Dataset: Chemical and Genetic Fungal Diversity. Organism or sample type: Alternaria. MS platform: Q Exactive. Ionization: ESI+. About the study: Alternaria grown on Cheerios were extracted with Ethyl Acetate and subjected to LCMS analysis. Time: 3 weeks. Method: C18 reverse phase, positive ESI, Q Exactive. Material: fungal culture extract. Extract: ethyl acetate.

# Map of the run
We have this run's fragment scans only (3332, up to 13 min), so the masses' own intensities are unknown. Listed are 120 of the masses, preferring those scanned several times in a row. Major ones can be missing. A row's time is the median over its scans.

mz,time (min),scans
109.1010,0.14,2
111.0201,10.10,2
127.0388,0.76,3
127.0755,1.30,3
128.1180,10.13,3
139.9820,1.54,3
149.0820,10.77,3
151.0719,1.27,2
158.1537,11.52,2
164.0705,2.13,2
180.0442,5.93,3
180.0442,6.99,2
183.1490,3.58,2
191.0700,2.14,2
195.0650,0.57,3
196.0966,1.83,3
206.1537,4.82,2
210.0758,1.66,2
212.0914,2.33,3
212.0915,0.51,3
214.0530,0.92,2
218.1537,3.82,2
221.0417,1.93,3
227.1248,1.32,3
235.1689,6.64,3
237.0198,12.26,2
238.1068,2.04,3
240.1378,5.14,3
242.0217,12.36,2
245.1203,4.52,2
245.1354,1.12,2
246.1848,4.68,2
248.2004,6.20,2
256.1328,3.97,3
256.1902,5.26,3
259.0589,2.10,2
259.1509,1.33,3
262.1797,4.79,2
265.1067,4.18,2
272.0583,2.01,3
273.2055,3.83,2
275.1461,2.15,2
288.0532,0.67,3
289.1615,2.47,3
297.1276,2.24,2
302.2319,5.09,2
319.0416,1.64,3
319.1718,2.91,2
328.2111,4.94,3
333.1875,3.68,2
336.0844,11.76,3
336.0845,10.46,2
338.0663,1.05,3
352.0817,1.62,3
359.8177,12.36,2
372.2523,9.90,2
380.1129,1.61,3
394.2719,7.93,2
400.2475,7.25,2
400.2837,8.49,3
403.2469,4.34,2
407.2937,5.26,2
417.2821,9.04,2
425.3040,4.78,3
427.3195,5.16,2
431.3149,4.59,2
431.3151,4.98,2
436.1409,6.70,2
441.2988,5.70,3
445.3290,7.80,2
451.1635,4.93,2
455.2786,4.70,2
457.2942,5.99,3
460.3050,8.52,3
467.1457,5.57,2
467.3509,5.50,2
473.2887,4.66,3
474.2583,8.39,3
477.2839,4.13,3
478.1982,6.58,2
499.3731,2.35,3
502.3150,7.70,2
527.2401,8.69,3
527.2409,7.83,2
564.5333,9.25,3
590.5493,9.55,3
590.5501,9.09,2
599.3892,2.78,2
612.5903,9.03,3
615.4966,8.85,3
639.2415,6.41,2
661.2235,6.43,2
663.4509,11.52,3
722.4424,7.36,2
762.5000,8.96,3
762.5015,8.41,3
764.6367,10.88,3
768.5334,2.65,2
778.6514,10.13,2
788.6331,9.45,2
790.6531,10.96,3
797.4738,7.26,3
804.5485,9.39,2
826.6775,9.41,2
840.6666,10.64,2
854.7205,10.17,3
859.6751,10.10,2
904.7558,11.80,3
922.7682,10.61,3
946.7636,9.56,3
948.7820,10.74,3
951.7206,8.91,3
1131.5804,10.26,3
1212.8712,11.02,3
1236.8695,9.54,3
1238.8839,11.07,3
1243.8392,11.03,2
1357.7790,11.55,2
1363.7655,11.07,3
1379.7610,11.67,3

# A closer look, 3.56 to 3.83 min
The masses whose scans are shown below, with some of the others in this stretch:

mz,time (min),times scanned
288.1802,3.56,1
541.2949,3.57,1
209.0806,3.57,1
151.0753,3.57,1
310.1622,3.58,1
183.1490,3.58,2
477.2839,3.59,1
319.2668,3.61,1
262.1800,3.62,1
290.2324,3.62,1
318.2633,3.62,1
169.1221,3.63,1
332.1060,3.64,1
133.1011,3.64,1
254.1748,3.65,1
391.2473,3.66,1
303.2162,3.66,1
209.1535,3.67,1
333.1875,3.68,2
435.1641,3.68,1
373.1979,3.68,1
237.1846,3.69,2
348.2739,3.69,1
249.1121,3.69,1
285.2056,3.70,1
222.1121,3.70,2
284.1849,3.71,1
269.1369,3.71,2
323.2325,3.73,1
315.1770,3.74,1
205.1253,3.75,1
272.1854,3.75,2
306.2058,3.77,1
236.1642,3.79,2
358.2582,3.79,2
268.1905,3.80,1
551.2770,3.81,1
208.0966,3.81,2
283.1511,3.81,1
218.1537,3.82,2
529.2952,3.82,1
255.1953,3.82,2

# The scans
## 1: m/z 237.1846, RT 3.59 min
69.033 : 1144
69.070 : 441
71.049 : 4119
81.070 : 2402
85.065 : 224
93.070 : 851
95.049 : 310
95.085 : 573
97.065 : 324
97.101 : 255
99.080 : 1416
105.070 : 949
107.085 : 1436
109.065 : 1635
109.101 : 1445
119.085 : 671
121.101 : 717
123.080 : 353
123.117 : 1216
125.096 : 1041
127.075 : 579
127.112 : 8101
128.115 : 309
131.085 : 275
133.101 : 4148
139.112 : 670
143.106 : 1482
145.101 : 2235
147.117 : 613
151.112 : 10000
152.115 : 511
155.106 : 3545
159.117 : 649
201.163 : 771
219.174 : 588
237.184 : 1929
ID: Composition C15H25O2+; not identified further.
Peak formulas, by exact mass: m/z 69.033 C4H5O+; m/z 69.070 C5H9+; m/z 71.049 C4H7O+; m/z 81.070 C6H9+; m/z 93.070 C7H9+; m/z 95.085 C7H11+; m/z 99.080 C6H11O+; m/z 105.070 C8H9+; m/z 107.085 C8H11+; m/z 109.065 C7H9O+; m/z 109.101 C8H13+; m/z 119.085 C9H11+; m/z 121.101 C9H13+; m/z 123.117 C9H15+; m/z 125.096 C8H13O+; m/z 127.075 C7H11O2+; m/z 127.112 C8H15O+; m/z 133.101 C10H13+; m/z 139.112 C9H15O+; m/z 143.106 C8H15O2+; m/z 147.117 C11H15+; m/z 151.112 C10H15O+; m/z 155.106 C9H15O2+; m/z 159.117 C12H15+; m/z 201.163 C15H21+; m/z 219.174 C15H23O+; m/z 237.184 precursor

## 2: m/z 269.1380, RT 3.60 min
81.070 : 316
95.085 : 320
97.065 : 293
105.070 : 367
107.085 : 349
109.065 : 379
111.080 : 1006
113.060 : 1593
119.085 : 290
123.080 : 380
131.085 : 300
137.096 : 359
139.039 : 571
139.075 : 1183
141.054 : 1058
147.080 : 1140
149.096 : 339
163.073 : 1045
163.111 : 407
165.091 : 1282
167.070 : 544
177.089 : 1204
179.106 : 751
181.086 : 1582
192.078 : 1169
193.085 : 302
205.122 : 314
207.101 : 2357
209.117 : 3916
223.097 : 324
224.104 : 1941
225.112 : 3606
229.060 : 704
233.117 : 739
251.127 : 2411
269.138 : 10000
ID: Composition C14H21O5+; not identified further.
Peak formulas, by exact mass: m/z 81.070 C6H9+; m/z 95.085 C7H11+; m/z 97.065 C6H9O+; m/z 105.070 C8H9+; m/z 107.085 C8H11+; m/z 109.065 C7H9O+; m/z 111.080 C7H11O+; m/z 113.060 C6H9O2+; m/z 119.085 C9H11+; m/z 123.080 C8H11O+; m/z 131.085 C10H11+; m/z 137.096 C9H13O+; m/z 139.039 C7H7O3+; m/z 139.075 C8H11O2+; m/z 141.054 C7H9O3+; m/z 147.080 C10H11O+; m/z 149.096 C10H13O+; m/z 163.111 C11H15O+; m/z 165.091 C10H13O2+; m/z 167.070 C9H11O3+; m/z 179.106 C11H15O2+; m/z 181.086 C10H13O3+; m/z 192.078 C11H12O3+•; m/z 193.085 C11H13O3+; m/z 205.122 C13H17O2+; m/z 207.101 C12H15O3+; m/z 209.117 C12H17O3+; m/z 223.097 C12H15O4+; m/z 224.104 C12H16O4+•; m/z 225.112 C12H17O4+; m/z 233.117 C14H17O3+; m/z 251.127 C14H19O4+; m/z 269.138 precursor

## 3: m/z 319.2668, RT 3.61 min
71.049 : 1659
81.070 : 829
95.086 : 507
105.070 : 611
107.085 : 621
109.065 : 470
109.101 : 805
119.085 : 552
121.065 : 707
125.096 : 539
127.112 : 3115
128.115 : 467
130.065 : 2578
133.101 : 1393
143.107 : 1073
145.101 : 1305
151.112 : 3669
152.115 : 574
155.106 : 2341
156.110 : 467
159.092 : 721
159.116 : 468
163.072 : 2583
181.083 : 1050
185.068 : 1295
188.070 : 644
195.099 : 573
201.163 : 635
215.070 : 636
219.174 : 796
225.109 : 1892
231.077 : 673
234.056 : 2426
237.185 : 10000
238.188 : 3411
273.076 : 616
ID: Low-mass fragments fit 119.085 C9H11+, 109.101 C8H13+, 107.085 C8H11+, 105.070 C8H9+, 95.086 C7H11+, 81.070 C6H9+, 71.049 C4H7O+. Formula: undetermined. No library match.

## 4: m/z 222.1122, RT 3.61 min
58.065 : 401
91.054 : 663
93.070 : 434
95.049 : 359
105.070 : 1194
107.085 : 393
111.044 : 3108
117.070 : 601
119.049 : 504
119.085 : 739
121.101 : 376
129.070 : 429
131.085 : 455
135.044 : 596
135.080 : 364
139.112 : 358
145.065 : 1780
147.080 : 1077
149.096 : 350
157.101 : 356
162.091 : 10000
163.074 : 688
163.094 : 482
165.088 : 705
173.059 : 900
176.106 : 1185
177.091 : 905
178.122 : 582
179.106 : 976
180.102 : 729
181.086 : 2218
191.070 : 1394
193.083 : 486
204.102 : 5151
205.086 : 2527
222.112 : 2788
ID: Composition C12H16NO3+; not identified further.
Peak formulas, by exact mass: m/z 58.065 C3H8N+; m/z 91.054 C7H7+; m/z 93.070 C7H9+; m/z 105.070 C8H9+; m/z 111.044 C6H7O2+; m/z 117.070 C9H9+; m/z 119.049 C8H7O+; m/z 119.085 C9H11+; m/z 129.070 C10H9+; m/z 131.085 C10H11+; m/z 135.044 C8H7O2+; m/z 145.065 C10H9O+; m/z 147.080 C10H11O+; m/z 162.091 C10H12NO+; m/z 163.074 C10H11O2+; m/z 173.059 C11H9O2+; m/z 176.106 C11H14NO+; m/z 177.091 C11H13O2+; m/z 178.122 C11H16NO+; m/z 179.106 C11H15O2+; m/z 180.102 C10H14NO2+; m/z 181.086 C10H13O3+; m/z 191.070 C11H11O3+; m/z 204.102 C12H14NO2+; m/z 205.086 C12H13O3+; m/z 222.112 precursor

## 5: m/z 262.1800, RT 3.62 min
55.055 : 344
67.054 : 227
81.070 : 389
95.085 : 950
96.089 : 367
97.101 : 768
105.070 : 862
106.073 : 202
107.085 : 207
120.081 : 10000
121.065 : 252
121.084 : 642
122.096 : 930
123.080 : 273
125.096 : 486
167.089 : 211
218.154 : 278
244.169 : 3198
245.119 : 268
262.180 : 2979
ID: Composition C16H24NO2+; not identified further.
Peak formulas, by exact mass: m/z 95.085 C7H11+; m/z 97.101 C7H13+; m/z 105.070 C8H9+; m/z 120.081 C8H10N+; m/z 122.096 C8H12N+; m/z 125.096 C8H13O+; m/z 244.169 C16H22NO+; m/z 262.180 precursor

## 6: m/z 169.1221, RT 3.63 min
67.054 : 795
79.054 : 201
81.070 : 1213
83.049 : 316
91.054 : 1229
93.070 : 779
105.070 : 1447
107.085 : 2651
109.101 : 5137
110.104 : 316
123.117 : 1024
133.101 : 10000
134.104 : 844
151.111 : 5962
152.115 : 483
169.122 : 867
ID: Composition C10H17O2+; not identified further.
Peak formulas, by exact mass: m/z 67.054 C5H7+; m/z 81.070 C6H9+; m/z 91.054 C7H7+; m/z 93.070 C7H9+; m/z 105.070 C8H9+; m/z 107.085 C8H11+; m/z 109.101 C8H13+; m/z 123.117 C9H15+; m/z 133.101 C10H13+; m/z 151.111 C10H15O+; m/z 169.122 precursor

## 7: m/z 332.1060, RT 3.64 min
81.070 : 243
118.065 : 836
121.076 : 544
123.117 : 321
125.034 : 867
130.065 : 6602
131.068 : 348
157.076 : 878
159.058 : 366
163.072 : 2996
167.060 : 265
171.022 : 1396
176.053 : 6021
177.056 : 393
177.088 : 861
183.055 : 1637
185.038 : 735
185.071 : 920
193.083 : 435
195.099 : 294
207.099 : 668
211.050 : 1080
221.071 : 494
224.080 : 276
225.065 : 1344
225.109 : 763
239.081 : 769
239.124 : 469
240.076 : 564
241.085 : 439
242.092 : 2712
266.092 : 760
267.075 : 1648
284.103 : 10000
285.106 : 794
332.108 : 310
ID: Ion C16H18N3O3S+, likely [M+H]+ of C16H17N3O3S; structure open.
Candidates for C16H17N3O3S [M+H]+, with the chance of each: CSC1(Cc2c[nH]c3ccccc23)NC(=O)C(C(C)=O)NC1=O (in silico): 11%; CSC1(CO)C(=O)NC(=Cc2c[nH]c3ccccc23)C(=O)N1C: 5%; something else: 84%
Peak formulas, by exact mass: m/z 118.065 C8H8N+; m/z 121.076 C7H9N2+; m/z 125.034 C5H5N2O2+; m/z 130.065 C9H8N+; m/z 157.076 C10H9N2+; m/z 176.053 C10H10NS+; m/z 183.055 C11H7N2O+; m/z 185.071 C11H9N2O+; m/z 211.050 C12H7N2O2+; m/z 221.071 C14H9N2O+; m/z 225.065 C13H9N2O2+; m/z 239.081 C14H11N2O2+; m/z 240.076 C13H10N3O2+; m/z 242.092 C13H12N3O2+; m/z 266.092 C15H12N3O2+; m/z 267.075 C15H11N2O3+; m/z 284.103 C15H14N3O3+; m/z 332.108 precursor

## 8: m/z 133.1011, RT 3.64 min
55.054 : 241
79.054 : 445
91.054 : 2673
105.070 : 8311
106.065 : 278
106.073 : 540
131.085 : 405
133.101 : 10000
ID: Composition C10H13+; not identified further.
Peak formulas, by exact mass: m/z 79.054 C6H7+; m/z 91.054 C7H7+; m/z 105.070 C8H9+; m/z 133.101 precursor

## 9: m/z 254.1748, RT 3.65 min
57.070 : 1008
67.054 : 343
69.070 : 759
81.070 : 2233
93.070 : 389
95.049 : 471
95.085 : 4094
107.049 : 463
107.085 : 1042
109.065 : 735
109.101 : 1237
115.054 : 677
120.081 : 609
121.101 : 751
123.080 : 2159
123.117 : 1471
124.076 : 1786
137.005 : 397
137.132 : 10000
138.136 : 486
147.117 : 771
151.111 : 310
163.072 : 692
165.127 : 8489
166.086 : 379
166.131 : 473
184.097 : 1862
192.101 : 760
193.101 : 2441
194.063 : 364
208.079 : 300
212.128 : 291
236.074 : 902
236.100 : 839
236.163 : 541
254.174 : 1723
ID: Composition C14H24NO3+; not identified further.
Peak formulas, by exact mass: m/z 57.070 C4H9+; m/z 69.070 C5H9+; m/z 81.070 C6H9+; m/z 95.049 C6H7O+; m/z 95.085 C7H11+; m/z 107.049 C7H7O+; m/z 107.085 C8H11+; m/z 109.065 C7H9O+; m/z 109.101 C8H13+; m/z 115.054 C9H7+; m/z 120.081 C8H10N+; m/z 121.101 C9H13+; m/z 123.080 C8H11O+; m/z 123.117 C9H15+; m/z 124.076 C7H10NO+; m/z 137.132 C10H17+; m/z 147.117 C11H15+; m/z 165.127 C11H17O+; m/z 184.097 C9H14NO3+; m/z 192.101 C11H14NO2+; m/z 236.163 C14H22NO2+; m/z 254.174 precursor

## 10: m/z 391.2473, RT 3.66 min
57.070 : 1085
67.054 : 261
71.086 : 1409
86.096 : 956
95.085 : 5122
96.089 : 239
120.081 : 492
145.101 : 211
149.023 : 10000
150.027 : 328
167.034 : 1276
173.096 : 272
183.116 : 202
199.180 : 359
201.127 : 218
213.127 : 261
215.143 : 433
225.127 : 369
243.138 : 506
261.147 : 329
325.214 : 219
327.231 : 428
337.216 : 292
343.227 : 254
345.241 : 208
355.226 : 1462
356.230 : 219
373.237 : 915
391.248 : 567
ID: Composition C23H35O5+; not identified further.
Peak formulas, by exact mass: m/z 57.070 C4H9+; m/z 71.086 C5H11+; m/z 95.085 C7H11+; m/z 149.023 C8H5O3+; m/z 167.034 C8H7O4+; m/z 215.143 C15H19O+; m/z 243.138 C16H19O2+; m/z 327.231 C22H31O2+; m/z 355.226 C23H31O3+; m/z 373.237 C23H33O4+; m/z 391.248 precursor

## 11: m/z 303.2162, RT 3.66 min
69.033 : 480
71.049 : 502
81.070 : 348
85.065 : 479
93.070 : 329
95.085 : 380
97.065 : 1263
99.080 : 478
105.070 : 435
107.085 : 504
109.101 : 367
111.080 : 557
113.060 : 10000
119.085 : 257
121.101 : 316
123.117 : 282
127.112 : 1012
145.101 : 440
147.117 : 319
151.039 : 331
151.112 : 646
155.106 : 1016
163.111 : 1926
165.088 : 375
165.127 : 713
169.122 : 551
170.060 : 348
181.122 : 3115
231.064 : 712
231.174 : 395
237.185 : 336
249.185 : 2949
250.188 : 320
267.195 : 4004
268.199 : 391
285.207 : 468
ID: Composition C16H31O5+; not identified further.
Peak formulas, by exact mass: m/z 69.033 C4H5O+; m/z 71.049 C4H7O+; m/z 85.065 C5H9O+; m/z 97.065 C6H9O+; m/z 99.080 C6H11O+; m/z 105.070 C8H9+; m/z 107.085 C8H11+; m/z 111.080 C7H11O+; m/z 113.060 C6H9O2+; m/z 127.112 C8H15O+; m/z 145.101 C11H13+; m/z 151.112 C10H15O+; m/z 155.106 C9H15O2+; m/z 163.111 C11H15O+; m/z 165.127 C11H17O+; m/z 169.122 C10H17O2+; m/z 249.185 C16H25O2+; m/z 267.195 C16H27O3+

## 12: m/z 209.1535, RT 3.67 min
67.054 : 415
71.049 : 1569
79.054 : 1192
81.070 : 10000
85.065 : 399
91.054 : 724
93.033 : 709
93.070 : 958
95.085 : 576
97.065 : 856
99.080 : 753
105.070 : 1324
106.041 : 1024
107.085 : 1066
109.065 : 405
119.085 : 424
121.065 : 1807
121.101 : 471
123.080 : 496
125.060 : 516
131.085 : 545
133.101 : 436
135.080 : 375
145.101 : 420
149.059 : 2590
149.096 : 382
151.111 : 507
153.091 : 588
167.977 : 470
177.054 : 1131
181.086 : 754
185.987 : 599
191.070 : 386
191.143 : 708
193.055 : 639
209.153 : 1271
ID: Composition C13H21O2+; not identified further.
Peak formulas, by exact mass: m/z 67.054 C5H7+; m/z 71.049 C4H7O+; m/z 79.054 C6H7+; m/z 81.070 C6H9+; m/z 91.054 C7H7+; m/z 93.033 C6H5O+; m/z 93.070 C7H9+; m/z 95.085 C7H11+; m/z 97.065 C6H9O+; m/z 99.080 C6H11O+; m/z 105.070 C8H9+; m/z 106.041 C7H6O+•; m/z 107.085 C8H11+; m/z 109.065 C7H9O+; m/z 119.085 C9H11+; m/z 121.065 C8H9O+; m/z 121.101 C9H13+; m/z 123.080 C8H11O+; m/z 125.060 C7H9O2+; m/z 131.085 C10H11+; m/z 133.101 C10H13+; m/z 145.101 C11H13+; m/z 151.111 C10H15O+; m/z 153.091 C9H13O2+; m/z 191.143 C13H19O+; m/z 209.153 precursor

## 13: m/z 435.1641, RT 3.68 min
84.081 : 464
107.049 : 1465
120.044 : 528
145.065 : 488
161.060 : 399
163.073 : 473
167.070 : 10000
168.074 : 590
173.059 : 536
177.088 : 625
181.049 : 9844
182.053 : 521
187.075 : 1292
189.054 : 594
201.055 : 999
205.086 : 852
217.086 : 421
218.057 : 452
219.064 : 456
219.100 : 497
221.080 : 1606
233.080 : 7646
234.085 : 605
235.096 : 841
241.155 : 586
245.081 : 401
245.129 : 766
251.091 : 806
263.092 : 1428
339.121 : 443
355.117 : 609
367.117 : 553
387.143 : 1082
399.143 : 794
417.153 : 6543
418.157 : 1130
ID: Ion C22H27O9+, likely [M+H]+ of C22H26O9; structure open.
Candidates for C22H26O9 [M+H]+, with the chance of each: Ciwujiatone, COc1cc(C(=O)C2COC(c3cc(OC)c(O)c(OC)c3)C2CO)cc(OC)c1O: 45%; COc1cc(C2OCC3C2COC3(O)c2cc(OC)c(O)c(OC)c2)cc(OC)c1O (in silico): 3%; something else: 52%
Peak formulas, by exact mass: m/z 107.049 C7H7O+; m/z 145.065 C10H9O+; m/z 167.070 C9H11O3+; m/z 173.059 C11H9O2+; m/z 181.049 C9H9O4+; m/z 187.075 C12H11O2+; m/z 189.054 C11H9O3+; m/z 201.055 C12H9O3+; m/z 205.086 C12H13O3+; m/z 217.086 C13H13O3+; m/z 219.064 C12H11O4+; m/z 219.100 C13H15O3+; m/z 221.080 C12H13O4+; m/z 233.080 C13H13O4+; m/z 235.096 C13H15O4+; m/z 251.091 C13H15O5+; m/z 263.092 C14H15O5+; m/z 339.121 C20H19O5+; m/z 355.117 C20H19O6+; m/z 367.117 C21H19O6+; m/z 387.143 C21H23O7+; m/z 399.143 C22H23O7+; m/z 417.153 C22H25O8+

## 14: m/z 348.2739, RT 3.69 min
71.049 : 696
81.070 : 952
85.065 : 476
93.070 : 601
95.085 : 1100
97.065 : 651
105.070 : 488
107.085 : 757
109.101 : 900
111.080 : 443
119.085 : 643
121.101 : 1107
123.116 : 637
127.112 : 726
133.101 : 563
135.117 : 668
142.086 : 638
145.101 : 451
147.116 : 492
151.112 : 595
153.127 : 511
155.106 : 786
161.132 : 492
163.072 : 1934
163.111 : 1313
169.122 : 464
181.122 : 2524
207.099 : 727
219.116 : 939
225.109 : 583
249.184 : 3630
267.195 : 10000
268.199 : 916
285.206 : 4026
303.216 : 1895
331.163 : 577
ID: Ion C18H38NO5+, likely [M+NH4]+ of C18H34O5; structure open.
Peak formulas, by exact mass: m/z 71.049 C4H7O+; m/z 81.070 C6H9+; m/z 85.065 C5H9O+; m/z 93.070 C7H9+; m/z 95.085 C7H11+; m/z 97.065 C6H9O+; m/z 105.070 C8H9+; m/z 107.085 C8H11+; m/z 109.101 C8H13+; m/z 111.080 C7H11O+; m/z 119.085 C9H11+; m/z 121.101 C9H13+; m/z 123.116 C9H15+; m/z 127.112 C8H15O+; m/z 133.101 C10H13+; m/z 135.117 C10H15+; m/z 145.101 C11H13+; m/z 147.116 C11H15+; m/z 151.112 C10H15O+; m/z 153.127 C10H17O+; m/z 155.106 C9H15O2+; m/z 161.132 C12H17+; m/z 163.111 C11H15O+; m/z 169.122 C10H17O2+; m/z 181.122 C11H17O2+; m/z 249.184 C16H25O2+; m/z 267.195 C16H27O3+; m/z 285.206 C16H29O4+; m/z 303.216 C16H31O5+

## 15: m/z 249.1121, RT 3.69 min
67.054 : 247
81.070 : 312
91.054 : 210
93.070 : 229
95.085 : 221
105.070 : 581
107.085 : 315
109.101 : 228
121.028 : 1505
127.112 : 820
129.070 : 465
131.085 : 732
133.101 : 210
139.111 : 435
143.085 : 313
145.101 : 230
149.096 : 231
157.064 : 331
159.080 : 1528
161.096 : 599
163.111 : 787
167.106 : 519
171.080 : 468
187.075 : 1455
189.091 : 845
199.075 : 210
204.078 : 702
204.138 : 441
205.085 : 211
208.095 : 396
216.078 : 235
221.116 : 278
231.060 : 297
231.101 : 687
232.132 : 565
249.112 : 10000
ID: Composition C14H17O4+; not identified further.
Peak formulas, by exact mass: m/z 67.054 C5H7+; m/z 81.070 C6H9+; m/z 91.054 C7H7+; m/z 93.070 C7H9+; m/z 95.085 C7H11+; m/z 105.070 C8H9+; m/z 107.085 C8H11+; m/z 109.101 C8H13+; m/z 121.028 C7H5O2+; m/z 129.070 C10H9+; m/z 131.085 C10H11+; m/z 133.101 C10H13+; m/z 143.085 C11H11+; m/z 145.101 C11H13+; m/z 149.096 C10H13O+; m/z 157.064 C11H9O+; m/z 159.080 C11H11O+; m/z 161.096 C11H13O+; m/z 163.111 C11H15O+; m/z 167.106 C10H15O2+; m/z 171.080 C12H11O+; m/z 187.075 C12H11O2+; m/z 189.091 C12H13O2+; m/z 199.075 C13H11O2+; m/z 204.078 C12H12O3+•; m/z 205.085 C12H13O3+; m/z 216.078 C13H12O3+•; m/z 221.116 C13H17O3+; m/z 231.101 C14H15O3+; m/z 249.112 precursor

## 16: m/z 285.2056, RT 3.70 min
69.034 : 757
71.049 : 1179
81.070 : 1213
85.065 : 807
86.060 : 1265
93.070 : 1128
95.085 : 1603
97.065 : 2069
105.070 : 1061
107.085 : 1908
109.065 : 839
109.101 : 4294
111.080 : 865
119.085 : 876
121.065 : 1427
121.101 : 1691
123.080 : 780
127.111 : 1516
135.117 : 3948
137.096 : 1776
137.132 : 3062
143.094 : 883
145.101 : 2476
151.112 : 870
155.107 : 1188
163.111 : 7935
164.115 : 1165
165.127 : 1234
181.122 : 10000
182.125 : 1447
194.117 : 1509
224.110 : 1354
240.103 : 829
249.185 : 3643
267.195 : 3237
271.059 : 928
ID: Composition C16H29O4+; not identified further.
Peak formulas, by exact mass: m/z 69.034 C4H5O+; m/z 71.049 C4H7O+; m/z 81.070 C6H9+; m/z 85.065 C5H9O+; m/z 93.070 C7H9+; m/z 95.085 C7H11+; m/z 97.065 C6H9O+; m/z 105.070 C8H9+; m/z 107.085 C8H11+; m/z 109.065 C7H9O+; m/z 109.101 C8H13+; m/z 111.080 C7H11O+; m/z 119.085 C9H11+; m/z 121.065 C8H9O+; m/z 121.101 C9H13+; m/z 123.080 C8H11O+; m/z 127.111 C8H15O+; m/z 135.117 C10H15+; m/z 137.096 C9H13O+; m/z 137.132 C10H17+; m/z 145.101 C11H13+; m/z 151.112 C10H15O+; m/z 155.107 C9H15O2+; m/z 165.127 C11H17O+; m/z 181.122 C11H17O2+; m/z 249.185 C16H25O2+; m/z 267.195 C16H27O3+

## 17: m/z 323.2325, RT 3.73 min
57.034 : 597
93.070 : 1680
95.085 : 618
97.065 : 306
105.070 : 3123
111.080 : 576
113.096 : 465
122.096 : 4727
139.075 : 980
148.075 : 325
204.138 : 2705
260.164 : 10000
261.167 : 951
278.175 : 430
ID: Ion C18H31N2O3+, likely [M+NH4]+ of C18H27NO3; structure open.
Peak formulas, by exact mass: m/z 57.034 C3H5O+; m/z 93.070 C7H9+; m/z 95.085 C7H11+; m/z 105.070 C8H9+; m/z 111.080 C7H11O+; m/z 113.096 C7H13O+; m/z 122.096 C8H12N+; m/z 139.075 C8H11O2+; m/z 204.138 C13H18NO+; m/z 260.164 C16H22NO2+; m/z 278.175 C16H24NO3+

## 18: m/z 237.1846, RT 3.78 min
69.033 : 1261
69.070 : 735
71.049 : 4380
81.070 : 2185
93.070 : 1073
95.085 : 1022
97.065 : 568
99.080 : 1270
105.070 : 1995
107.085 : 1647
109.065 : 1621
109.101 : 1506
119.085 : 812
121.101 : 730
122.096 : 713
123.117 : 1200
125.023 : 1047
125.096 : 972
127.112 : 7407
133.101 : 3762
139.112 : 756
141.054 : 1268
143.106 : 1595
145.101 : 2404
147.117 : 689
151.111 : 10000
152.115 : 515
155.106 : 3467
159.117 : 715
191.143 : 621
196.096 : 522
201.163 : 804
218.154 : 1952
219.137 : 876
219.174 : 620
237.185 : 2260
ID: Composition C15H25O2+; not identified further.
Peak formulas, by exact mass: m/z 69.033 C4H5O+; m/z 69.070 C5H9+; m/z 71.049 C4H7O+; m/z 81.070 C6H9+; m/z 93.070 C7H9+; m/z 95.085 C7H11+; m/z 97.065 C6H9O+; m/z 99.080 C6H11O+; m/z 105.070 C8H9+; m/z 107.085 C8H11+; m/z 109.065 C7H9O+; m/z 109.101 C8H13+; m/z 119.085 C9H11+; m/z 121.101 C9H13+; m/z 123.117 C9H15+; m/z 125.096 C8H13O+; m/z 127.112 C8H15O+; m/z 133.101 C10H13+; m/z 139.112 C9H15O+; m/z 143.106 C8H15O2+; m/z 147.117 C11H15+; m/z 151.111 C10H15O+; m/z 155.106 C9H15O2+; m/z 159.117 C12H15+; m/z 191.143 C13H19O+; m/z 201.163 C15H21+; m/z 219.174 C15H23O+; m/z 237.185 precursor

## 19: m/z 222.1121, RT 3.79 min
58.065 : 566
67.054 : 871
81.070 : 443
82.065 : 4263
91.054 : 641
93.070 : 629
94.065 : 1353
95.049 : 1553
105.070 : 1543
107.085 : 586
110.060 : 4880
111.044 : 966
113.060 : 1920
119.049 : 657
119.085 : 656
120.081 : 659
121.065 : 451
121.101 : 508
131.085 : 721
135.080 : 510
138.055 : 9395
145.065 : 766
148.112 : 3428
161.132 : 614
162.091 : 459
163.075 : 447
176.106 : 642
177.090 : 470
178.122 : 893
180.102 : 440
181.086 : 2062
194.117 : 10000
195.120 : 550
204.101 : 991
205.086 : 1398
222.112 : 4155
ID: Composition C12H16NO3+; not identified further.
Peak formulas, by exact mass: m/z 58.065 C3H8N+; m/z 67.054 C5H7+; m/z 81.070 C6H9+; m/z 82.065 C5H8N+; m/z 91.054 C7H7+; m/z 93.070 C7H9+; m/z 94.065 C6H8N+; m/z 95.049 C6H7O+; m/z 105.070 C8H9+; m/z 107.085 C8H11+; m/z 110.060 C6H8NO+; m/z 111.044 C6H7O2+; m/z 113.060 C6H9O2+; m/z 119.049 C8H7O+; m/z 119.085 C9H11+; m/z 120.081 C8H10N+; m/z 121.065 C8H9O+; m/z 121.101 C9H13+; m/z 131.085 C10H11+; m/z 135.080 C9H11O+; m/z 138.055 C7H8NO2+; m/z 145.065 C10H9O+; m/z 148.112 C10H14N+; m/z 162.091 C10H12NO+; m/z 163.075 C10H11O2+; m/z 176.106 C11H14NO+; m/z 177.090 C11H13O2+; m/z 178.122 C11H16NO+; m/z 180.102 C10H14NO2+; m/z 181.086 C10H13O3+; m/z 194.117 C11H16NO2+; m/z 204.101 C12H14NO2+; m/z 205.086 C12H13O3+; m/z 222.112 precursor

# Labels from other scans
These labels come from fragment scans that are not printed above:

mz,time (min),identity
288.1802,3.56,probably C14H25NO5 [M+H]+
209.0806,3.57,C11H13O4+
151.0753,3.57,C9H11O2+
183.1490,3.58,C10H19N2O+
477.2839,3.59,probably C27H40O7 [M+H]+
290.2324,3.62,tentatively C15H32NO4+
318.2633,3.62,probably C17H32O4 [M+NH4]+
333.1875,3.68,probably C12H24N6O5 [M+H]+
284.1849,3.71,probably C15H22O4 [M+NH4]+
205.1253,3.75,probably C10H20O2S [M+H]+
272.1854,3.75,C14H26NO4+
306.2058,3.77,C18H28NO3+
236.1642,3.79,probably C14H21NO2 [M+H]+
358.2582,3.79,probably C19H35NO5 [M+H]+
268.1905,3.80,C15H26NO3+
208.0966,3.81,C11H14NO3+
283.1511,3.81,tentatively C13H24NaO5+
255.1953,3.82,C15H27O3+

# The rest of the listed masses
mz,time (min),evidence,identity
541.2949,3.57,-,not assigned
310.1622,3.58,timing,probably [M+Na]+ of the molecule that gives 288.1802 (C14H25NO5)
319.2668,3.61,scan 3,not assigned
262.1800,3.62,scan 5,C16H24NO2+
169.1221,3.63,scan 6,C10H17O2+
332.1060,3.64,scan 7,probably C16H17N3O3S [M+H]+
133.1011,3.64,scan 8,C10H13+
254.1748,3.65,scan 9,C14H24NO3+
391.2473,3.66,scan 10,C23H35O5+
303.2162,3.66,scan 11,C16H31O5+
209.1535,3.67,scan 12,C13H21O2+
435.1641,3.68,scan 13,probably C22H26O9 [M+H]+
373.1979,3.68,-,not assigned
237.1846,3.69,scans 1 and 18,C15H25O2+
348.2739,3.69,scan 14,probably C18H34O5 [M+NH4]+
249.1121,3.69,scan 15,C14H17O4+
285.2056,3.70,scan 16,C16H29O4+
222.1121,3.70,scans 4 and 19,C12H16NO3+
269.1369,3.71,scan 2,C14H21O5+
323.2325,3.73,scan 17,probably C18H27NO3 [M+NH4]+
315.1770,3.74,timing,probably [M+H-H2O]+ of the molecule that gives 333.1875 (C12H24N6O5)
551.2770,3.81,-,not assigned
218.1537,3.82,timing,probably [M+H-H2O]+ of the molecule that gives 236.1642 (C14H21NO2)
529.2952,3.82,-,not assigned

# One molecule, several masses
- At 3.56 min, 2 masses probably come from one molecule, C14H25NO5: 288.1802 [M+H]+ and 310.1622 [M+Na]+.
- At 3.68 min, 2 masses probably come from one molecule, C12H24N6O5: 333.1875 [M+H]+ and 315.1770 [M+H-H2O]+.
- At 3.79 min, 2 masses probably come from one molecule, C14H21NO2: 236.1642 [M+H]+ and 218.1537 [M+H-H2O]+.